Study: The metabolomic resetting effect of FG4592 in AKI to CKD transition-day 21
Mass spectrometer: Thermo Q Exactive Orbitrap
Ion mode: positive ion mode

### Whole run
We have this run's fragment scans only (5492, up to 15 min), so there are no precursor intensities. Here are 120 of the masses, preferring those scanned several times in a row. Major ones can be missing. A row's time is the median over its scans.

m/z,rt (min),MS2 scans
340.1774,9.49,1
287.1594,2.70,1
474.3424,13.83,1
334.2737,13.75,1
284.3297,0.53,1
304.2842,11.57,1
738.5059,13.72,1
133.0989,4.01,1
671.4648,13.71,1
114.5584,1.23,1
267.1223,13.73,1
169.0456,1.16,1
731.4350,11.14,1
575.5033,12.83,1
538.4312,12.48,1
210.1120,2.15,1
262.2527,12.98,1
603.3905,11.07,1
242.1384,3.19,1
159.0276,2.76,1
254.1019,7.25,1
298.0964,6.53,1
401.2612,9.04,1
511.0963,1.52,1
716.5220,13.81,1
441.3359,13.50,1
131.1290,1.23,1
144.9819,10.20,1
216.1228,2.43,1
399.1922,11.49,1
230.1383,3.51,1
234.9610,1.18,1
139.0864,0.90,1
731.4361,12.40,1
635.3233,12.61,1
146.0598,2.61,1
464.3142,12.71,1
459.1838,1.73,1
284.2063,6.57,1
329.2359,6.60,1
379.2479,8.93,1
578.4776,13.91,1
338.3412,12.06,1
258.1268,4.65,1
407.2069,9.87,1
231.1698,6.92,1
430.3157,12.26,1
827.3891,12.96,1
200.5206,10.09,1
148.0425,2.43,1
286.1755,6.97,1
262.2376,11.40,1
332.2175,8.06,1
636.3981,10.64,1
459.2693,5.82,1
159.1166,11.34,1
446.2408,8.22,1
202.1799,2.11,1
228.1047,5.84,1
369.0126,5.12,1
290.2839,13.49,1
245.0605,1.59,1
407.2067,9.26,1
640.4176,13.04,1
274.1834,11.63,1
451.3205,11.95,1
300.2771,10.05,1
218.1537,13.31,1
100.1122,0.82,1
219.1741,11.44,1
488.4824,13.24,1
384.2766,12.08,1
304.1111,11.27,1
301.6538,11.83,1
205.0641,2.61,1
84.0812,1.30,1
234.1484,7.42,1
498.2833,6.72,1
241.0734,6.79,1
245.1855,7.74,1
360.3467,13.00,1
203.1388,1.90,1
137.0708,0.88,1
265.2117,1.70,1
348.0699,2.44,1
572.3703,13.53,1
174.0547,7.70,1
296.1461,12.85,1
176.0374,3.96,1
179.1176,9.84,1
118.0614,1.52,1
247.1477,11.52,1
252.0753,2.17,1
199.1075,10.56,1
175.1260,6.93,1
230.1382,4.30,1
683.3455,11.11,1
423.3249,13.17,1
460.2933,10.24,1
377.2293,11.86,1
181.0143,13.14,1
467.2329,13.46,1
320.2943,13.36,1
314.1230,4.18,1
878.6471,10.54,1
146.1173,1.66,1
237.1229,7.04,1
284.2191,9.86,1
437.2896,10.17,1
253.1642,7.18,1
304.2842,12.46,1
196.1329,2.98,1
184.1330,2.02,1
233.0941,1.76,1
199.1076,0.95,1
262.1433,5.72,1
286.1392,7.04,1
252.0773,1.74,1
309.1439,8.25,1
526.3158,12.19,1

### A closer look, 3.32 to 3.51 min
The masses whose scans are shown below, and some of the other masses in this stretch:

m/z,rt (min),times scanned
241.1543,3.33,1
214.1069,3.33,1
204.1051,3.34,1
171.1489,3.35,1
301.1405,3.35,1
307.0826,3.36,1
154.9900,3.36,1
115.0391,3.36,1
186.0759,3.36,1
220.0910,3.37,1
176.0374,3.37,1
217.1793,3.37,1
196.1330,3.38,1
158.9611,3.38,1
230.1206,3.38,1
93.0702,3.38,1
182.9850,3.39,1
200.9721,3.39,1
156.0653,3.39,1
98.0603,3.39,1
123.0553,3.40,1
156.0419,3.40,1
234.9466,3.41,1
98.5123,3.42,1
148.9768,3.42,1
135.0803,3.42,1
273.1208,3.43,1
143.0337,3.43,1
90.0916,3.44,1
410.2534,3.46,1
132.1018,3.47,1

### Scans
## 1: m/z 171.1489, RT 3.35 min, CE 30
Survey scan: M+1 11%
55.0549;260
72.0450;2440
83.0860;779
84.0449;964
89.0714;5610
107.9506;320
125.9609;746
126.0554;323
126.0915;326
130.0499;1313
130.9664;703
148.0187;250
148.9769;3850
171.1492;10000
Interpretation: Best ion formula, uncertain: C9H19N2O+. Confidence 0.66.
Structure candidates for C9H18N2O [M+H]+, most likely first: 0.40 3-Cyclohexyl-1,1-dimethylurea, CN(C)C(=O)NC1CCCCC1; 0.60 something else
Annotated peaks: m/z 171.1492 C9H19N2O+ (precursor); m/z 126.0915 C7H12NO+ (C2H7N lost); m/z 89.0714 C3H9N2O+ (C6H10 lost); m/z 84.0449 C4H6NO+ (C5H13N lost); m/z 83.0860 C6H11+ (C3H8N2O lost); m/z 72.0450 C3H6NO+ (C6H13N lost); m/z 55.0549 C4H7+ (C5H12N2O lost)

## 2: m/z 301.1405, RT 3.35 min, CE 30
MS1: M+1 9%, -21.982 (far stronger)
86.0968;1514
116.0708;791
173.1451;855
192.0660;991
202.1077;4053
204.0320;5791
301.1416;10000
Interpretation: Small ions: 116.0708 C5H10NO2+, 86.0968 C5H12N+. No confident formula. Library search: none.

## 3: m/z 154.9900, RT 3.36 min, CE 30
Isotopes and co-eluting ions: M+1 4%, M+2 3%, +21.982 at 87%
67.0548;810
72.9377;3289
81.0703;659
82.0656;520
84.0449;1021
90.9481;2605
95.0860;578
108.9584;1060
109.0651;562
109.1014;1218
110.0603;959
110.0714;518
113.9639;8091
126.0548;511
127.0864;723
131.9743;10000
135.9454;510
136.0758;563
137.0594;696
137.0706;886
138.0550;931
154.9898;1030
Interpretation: Likely inorganic or metal-containing ion. Confidence 0.80.

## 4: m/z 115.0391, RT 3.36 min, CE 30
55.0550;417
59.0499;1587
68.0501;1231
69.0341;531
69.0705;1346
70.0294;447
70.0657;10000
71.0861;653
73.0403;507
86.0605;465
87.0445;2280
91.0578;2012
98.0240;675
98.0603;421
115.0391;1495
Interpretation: Small ions: 87.0445 C4H7O2+, 73.0403 C2H5N2O+, 69.0341 C4H5O+. No confident formula. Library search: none. The spectrum may be mixed.

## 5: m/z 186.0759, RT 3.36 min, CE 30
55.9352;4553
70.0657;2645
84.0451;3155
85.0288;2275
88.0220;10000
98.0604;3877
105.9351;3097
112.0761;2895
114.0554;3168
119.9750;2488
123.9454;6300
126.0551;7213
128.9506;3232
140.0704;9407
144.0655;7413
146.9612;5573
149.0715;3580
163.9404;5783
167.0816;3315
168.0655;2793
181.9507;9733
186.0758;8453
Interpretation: Composition C8H12NO4+; not identified further. The spectrum may be mixed.

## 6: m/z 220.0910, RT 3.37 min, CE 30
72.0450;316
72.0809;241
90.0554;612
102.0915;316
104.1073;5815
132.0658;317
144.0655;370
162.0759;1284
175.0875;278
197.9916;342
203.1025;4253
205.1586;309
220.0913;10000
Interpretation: Small ions: 144.0655 C6H10NO3+, 90.0554 C3H8NO2+. No confident formula. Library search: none.

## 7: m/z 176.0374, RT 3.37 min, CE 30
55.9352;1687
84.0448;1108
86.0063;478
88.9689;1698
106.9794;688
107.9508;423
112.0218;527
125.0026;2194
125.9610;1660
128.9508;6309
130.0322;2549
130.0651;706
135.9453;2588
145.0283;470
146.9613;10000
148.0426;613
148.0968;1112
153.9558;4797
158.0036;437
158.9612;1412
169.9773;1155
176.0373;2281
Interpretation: Best ion formula, uncertain: C6H10NO3S+. This spectrum alone may not be enough to confirm it. Some main peaks are unassigned, so the spectrum may be mixed. The spectrum may be mixed.

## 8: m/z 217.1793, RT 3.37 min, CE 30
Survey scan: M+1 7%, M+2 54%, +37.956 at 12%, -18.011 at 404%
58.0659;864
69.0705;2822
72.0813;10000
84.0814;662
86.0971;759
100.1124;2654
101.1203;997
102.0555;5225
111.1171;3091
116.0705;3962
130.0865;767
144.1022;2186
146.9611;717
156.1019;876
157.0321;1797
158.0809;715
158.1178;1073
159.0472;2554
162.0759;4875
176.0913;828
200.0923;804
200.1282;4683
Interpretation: Best ion formula, uncertain: C12H25O3+. This scan alone may not settle the call. Some main peaks are unassigned, so the spectrum may be mixed.

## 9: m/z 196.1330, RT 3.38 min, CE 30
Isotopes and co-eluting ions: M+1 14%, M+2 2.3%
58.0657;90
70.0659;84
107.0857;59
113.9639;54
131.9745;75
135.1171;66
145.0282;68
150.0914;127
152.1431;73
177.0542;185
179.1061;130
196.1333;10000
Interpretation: Composition C11H18NO2+; not identified further.

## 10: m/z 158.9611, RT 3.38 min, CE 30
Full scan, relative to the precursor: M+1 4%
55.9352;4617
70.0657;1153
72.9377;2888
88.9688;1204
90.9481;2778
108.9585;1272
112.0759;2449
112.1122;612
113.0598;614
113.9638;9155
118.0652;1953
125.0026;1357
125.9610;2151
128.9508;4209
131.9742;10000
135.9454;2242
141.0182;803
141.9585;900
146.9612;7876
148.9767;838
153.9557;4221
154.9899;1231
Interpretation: Likely inorganic or metal-containing ion. Confidence 0.80.

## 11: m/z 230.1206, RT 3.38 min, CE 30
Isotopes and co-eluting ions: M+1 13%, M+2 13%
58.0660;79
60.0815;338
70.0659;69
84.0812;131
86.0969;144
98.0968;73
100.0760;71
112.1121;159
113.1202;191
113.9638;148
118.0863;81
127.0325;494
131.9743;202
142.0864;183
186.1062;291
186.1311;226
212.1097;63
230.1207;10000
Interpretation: Mass differences fit H2O to 212.1097, CO2 to 186.1311. Small ions: 142.0864 C7H12NO2+, 118.0863 C5H12NO2+, 112.1121 C7H14N+, 100.0760 C5H10NO+, 98.0968 C6H12N+, 86.0969 C5H12N+, 84.0812 C5H10N+, 70.0659 C4H8N+, 60.0815 C3H10N+. No confident formula. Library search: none.

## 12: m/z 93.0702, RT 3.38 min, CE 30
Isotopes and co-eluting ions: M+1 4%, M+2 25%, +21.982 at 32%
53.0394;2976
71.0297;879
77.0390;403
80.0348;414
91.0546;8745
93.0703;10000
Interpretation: Composition C7H9+; not identified further.

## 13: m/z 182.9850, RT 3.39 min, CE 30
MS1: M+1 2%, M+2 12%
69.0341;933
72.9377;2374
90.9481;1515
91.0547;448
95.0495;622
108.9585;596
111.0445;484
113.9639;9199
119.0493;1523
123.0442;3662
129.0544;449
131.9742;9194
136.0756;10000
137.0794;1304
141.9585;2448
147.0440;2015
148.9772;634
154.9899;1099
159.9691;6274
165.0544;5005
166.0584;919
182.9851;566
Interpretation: Mass differences fit CO to 154.9899. No confident formula. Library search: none.

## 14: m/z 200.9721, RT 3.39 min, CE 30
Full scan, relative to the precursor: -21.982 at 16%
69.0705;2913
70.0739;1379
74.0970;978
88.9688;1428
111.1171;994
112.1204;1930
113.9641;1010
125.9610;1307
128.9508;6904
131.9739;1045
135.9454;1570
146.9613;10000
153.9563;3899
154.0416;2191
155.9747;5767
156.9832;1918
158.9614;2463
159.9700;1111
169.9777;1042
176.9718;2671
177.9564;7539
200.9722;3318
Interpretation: Likely inorganic or metal-containing ion. Confidence 0.80.

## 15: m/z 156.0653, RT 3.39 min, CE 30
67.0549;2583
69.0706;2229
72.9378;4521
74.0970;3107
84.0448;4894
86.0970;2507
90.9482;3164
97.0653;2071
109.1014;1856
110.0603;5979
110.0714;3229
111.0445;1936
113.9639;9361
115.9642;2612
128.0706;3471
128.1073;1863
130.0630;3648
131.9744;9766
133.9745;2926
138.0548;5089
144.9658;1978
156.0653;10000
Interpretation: Composition C7H10NO3+; not identified further. Another ion of the same compound would help confirm this. The spectrum may be mixed.

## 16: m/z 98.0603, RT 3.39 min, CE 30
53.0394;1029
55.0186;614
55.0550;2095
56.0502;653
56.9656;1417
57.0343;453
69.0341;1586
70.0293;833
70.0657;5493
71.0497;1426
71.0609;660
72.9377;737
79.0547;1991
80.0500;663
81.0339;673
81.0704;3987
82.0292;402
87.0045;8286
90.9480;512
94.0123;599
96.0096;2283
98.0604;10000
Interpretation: Composition C5H8NO+; not identified further. Possibly formed in the source. The spectrum may be mixed.

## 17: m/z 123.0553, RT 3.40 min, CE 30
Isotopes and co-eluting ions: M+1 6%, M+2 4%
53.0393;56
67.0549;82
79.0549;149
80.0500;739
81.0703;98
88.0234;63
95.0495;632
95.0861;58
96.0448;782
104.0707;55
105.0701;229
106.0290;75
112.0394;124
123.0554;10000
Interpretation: Composition C6H7N2O+; not identified further. Confidence 1.00. Class: Pyridines and derivatives.
Annotated peaks: m/z 123.0554 C6H7N2O+ (precursor); m/z 106.0290 C6H4NO+ (NH3 lost); m/z 96.0448 C5H6NO+ (HCN lost); m/z 80.0500 C5H6N+ (HNCO lost); m/z 67.0549 C5H7+ (CN2O lost); m/z 53.0393 C4H5+ (C2H2N2O lost)

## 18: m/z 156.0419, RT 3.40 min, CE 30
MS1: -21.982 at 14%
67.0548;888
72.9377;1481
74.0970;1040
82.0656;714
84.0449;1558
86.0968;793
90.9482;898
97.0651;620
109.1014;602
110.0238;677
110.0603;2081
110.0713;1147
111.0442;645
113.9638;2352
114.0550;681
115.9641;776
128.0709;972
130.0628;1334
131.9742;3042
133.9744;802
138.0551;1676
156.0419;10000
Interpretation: Best ion formula, uncertain: C8H7NNaO+. Possibly formed in the source.

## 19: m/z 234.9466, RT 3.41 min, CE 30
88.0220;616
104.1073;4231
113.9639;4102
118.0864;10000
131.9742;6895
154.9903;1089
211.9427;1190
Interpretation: Likely inorganic or metal-containing ion. Confidence 0.80. The spectrum may be mixed.

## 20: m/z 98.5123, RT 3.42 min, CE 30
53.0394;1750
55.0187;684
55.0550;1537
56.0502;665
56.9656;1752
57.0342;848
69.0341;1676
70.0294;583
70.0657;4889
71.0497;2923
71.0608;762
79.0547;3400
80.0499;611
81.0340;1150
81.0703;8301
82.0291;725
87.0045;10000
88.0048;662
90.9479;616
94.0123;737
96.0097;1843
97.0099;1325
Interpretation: No confident formula. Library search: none. The spectrum may be mixed.

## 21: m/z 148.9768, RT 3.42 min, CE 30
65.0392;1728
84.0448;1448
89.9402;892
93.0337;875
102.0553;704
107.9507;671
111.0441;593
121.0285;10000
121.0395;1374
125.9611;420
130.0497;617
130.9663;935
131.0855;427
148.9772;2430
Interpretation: No confident formula. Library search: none. The spectrum may be mixed.

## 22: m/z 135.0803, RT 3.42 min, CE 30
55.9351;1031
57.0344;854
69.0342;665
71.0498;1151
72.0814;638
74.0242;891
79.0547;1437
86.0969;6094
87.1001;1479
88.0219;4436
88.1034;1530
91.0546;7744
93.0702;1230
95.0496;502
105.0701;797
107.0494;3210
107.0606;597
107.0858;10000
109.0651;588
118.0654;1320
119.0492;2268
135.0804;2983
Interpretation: Mass differences fit CO to 107.0858, C2H4 to 107.0494. Small ions: 109.0651 C7H9O+, 107.0858 C8H11+, 107.0606 C6H7N2+, 107.0494 C7H7O+, 105.0701 C8H9+, 95.0496 C6H7O+, 93.0702 C7H9+, 91.0546 C7H7+, 86.0969 C5H12N+, 79.0547 C6H7+, 72.0814 C4H10N+, 71.0498 C4H7O+, 69.0342 C4H5O+. No confident formula. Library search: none. The spectrum may be mixed.

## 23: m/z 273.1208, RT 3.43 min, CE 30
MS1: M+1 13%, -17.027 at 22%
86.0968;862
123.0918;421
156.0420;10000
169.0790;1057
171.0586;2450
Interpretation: Best ion formula, uncertain: C13H18N2NaO3+. Confidence 0.76.
Annotated peaks: m/z 156.0420 C8H7NNaO+ (C5H11NO2 lost); m/z 123.0918 C7H11N2+ (C6H7NaO3 lost); m/z 86.0968 C5H12N+ (C8H6NNaO3 lost)

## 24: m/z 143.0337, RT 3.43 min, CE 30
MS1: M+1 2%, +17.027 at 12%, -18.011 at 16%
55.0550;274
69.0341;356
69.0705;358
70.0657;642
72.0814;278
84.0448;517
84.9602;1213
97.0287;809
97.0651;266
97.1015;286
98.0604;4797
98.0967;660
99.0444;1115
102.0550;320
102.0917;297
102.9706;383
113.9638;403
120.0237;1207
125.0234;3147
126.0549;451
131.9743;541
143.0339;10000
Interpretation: Mass differences fit H2O to 125.0234, CO2 to 99.0444, CH2O2 to 97.0287. Small ions: 125.0234 C6H5O3+, 99.0444 C5H7O2+, 97.0287 C5H5O2+, 69.0341 C4H5O+. No confident formula. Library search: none.

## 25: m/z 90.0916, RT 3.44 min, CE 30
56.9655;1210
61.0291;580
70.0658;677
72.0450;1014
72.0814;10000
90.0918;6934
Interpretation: [M+H]+ of C4H11NO; best candidate, uncertain: Dimethylethanolamine, CN(C)CCO. Confidence 0.57. Class: Organonitrogen compounds. The spectrum may be mixed.
Structure candidates for C4H11NO [M+H]+, most likely first: 0.57 Dimethylethanolamine, CN(C)CCO; 0.43 something else
Annotated peaks: m/z 90.0918 C4H12NO+ (precursor); m/z 72.0814 C4H10N+ (H2O lost)

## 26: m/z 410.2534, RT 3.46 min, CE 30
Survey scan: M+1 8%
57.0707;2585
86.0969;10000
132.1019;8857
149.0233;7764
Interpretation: Best ion formula, uncertain: C22H36NO6+. Confidence 0.83.
Annotated peaks: m/z 149.0233 C8H5O3+; m/z 132.1019 C6H14NO2+; m/z 86.0969 C5H12N+; m/z 57.0707 C4H9+

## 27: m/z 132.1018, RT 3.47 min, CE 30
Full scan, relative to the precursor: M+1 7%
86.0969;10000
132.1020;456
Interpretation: Likely formula C6H13NO2 ([M+H]+, ion C6H14NO2+). Confidence 0.78.
Structure candidates for C6H13NO2 [M+H]+, most likely first: 0.36 Leucine, CC(C)CC(N)C(=O)O; 0.08 Norleucine, CCCCC(N)C(=O)O; 0.56 something else
Annotated peaks: m/z 132.1020 C6H14NO2+ (precursor); m/z 86.0969 C5H12N+ (CH2O2 lost)

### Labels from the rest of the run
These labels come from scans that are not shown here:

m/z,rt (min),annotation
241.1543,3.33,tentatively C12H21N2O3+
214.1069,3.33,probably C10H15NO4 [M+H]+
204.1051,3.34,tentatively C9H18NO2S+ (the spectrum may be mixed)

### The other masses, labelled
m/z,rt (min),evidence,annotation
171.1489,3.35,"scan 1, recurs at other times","tentatively C9H19N2O+ (perhaps background, or a peak's tail)"
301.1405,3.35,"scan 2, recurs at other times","unknown (perhaps background, or a peak's tail)"
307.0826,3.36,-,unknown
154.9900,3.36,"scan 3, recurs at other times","probably an inorganic or metal-containing ion (perhaps background, or a peak's tail)"
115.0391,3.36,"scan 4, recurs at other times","unknown (perhaps background, or a peak's tail)"
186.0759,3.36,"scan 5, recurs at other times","probably C8H12NO4+ (the spectrum may be mixed) (perhaps background, or a peak's tail)"
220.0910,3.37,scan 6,unknown
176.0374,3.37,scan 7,tentatively C6H10NO3S+ (the spectrum may be mixed)
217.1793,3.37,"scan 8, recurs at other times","tentatively C12H25O3+ (the spectrum may be mixed) (perhaps background, or a peak's tail)"
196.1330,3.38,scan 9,probably C11H18NO2+
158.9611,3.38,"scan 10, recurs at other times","probably an inorganic or metal-containing ion (perhaps background, or a peak's tail)"
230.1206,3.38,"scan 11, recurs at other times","unknown (perhaps background, or a peak's tail)"
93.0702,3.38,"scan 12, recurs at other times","probably C7H9+ (perhaps background, or a peak's tail)"
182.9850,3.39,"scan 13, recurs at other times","unknown (perhaps background, or a peak's tail)"
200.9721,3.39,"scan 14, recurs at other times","probably an inorganic or metal-containing ion (perhaps background, or a peak's tail)"
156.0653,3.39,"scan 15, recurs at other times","probably C7H10NO3+ (the spectrum may be mixed) (perhaps background, or a peak's tail)"
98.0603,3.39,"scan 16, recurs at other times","probably C5H8NO+ (the spectrum may be mixed) (perhaps background, or a peak's tail)"
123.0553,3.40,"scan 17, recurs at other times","C6H7N2O+ (perhaps background, or a peak's tail)"
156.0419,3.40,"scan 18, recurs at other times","tentatively C8H7NNaO+ (perhaps background, or a peak's tail)"
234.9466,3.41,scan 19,probably an inorganic or metal-containing ion
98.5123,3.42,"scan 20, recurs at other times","unknown (perhaps background, or a peak's tail)"
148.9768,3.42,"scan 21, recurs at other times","unknown (perhaps background, or a peak's tail)"
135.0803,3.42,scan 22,unknown
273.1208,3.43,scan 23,tentatively C13H18N2NaO3+
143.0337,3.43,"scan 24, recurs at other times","unknown (perhaps background, or a peak's tail)"
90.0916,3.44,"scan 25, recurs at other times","tentatively Dimethylethanolamine, C4H11NO [M+H]+ (the spectrum may be mixed) (perhaps background, or a peak's tail)"
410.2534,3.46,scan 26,tentatively C22H36NO6+
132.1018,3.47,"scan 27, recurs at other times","probably C6H13NO2 [M+H]+ (perhaps background, or a peak's tail)"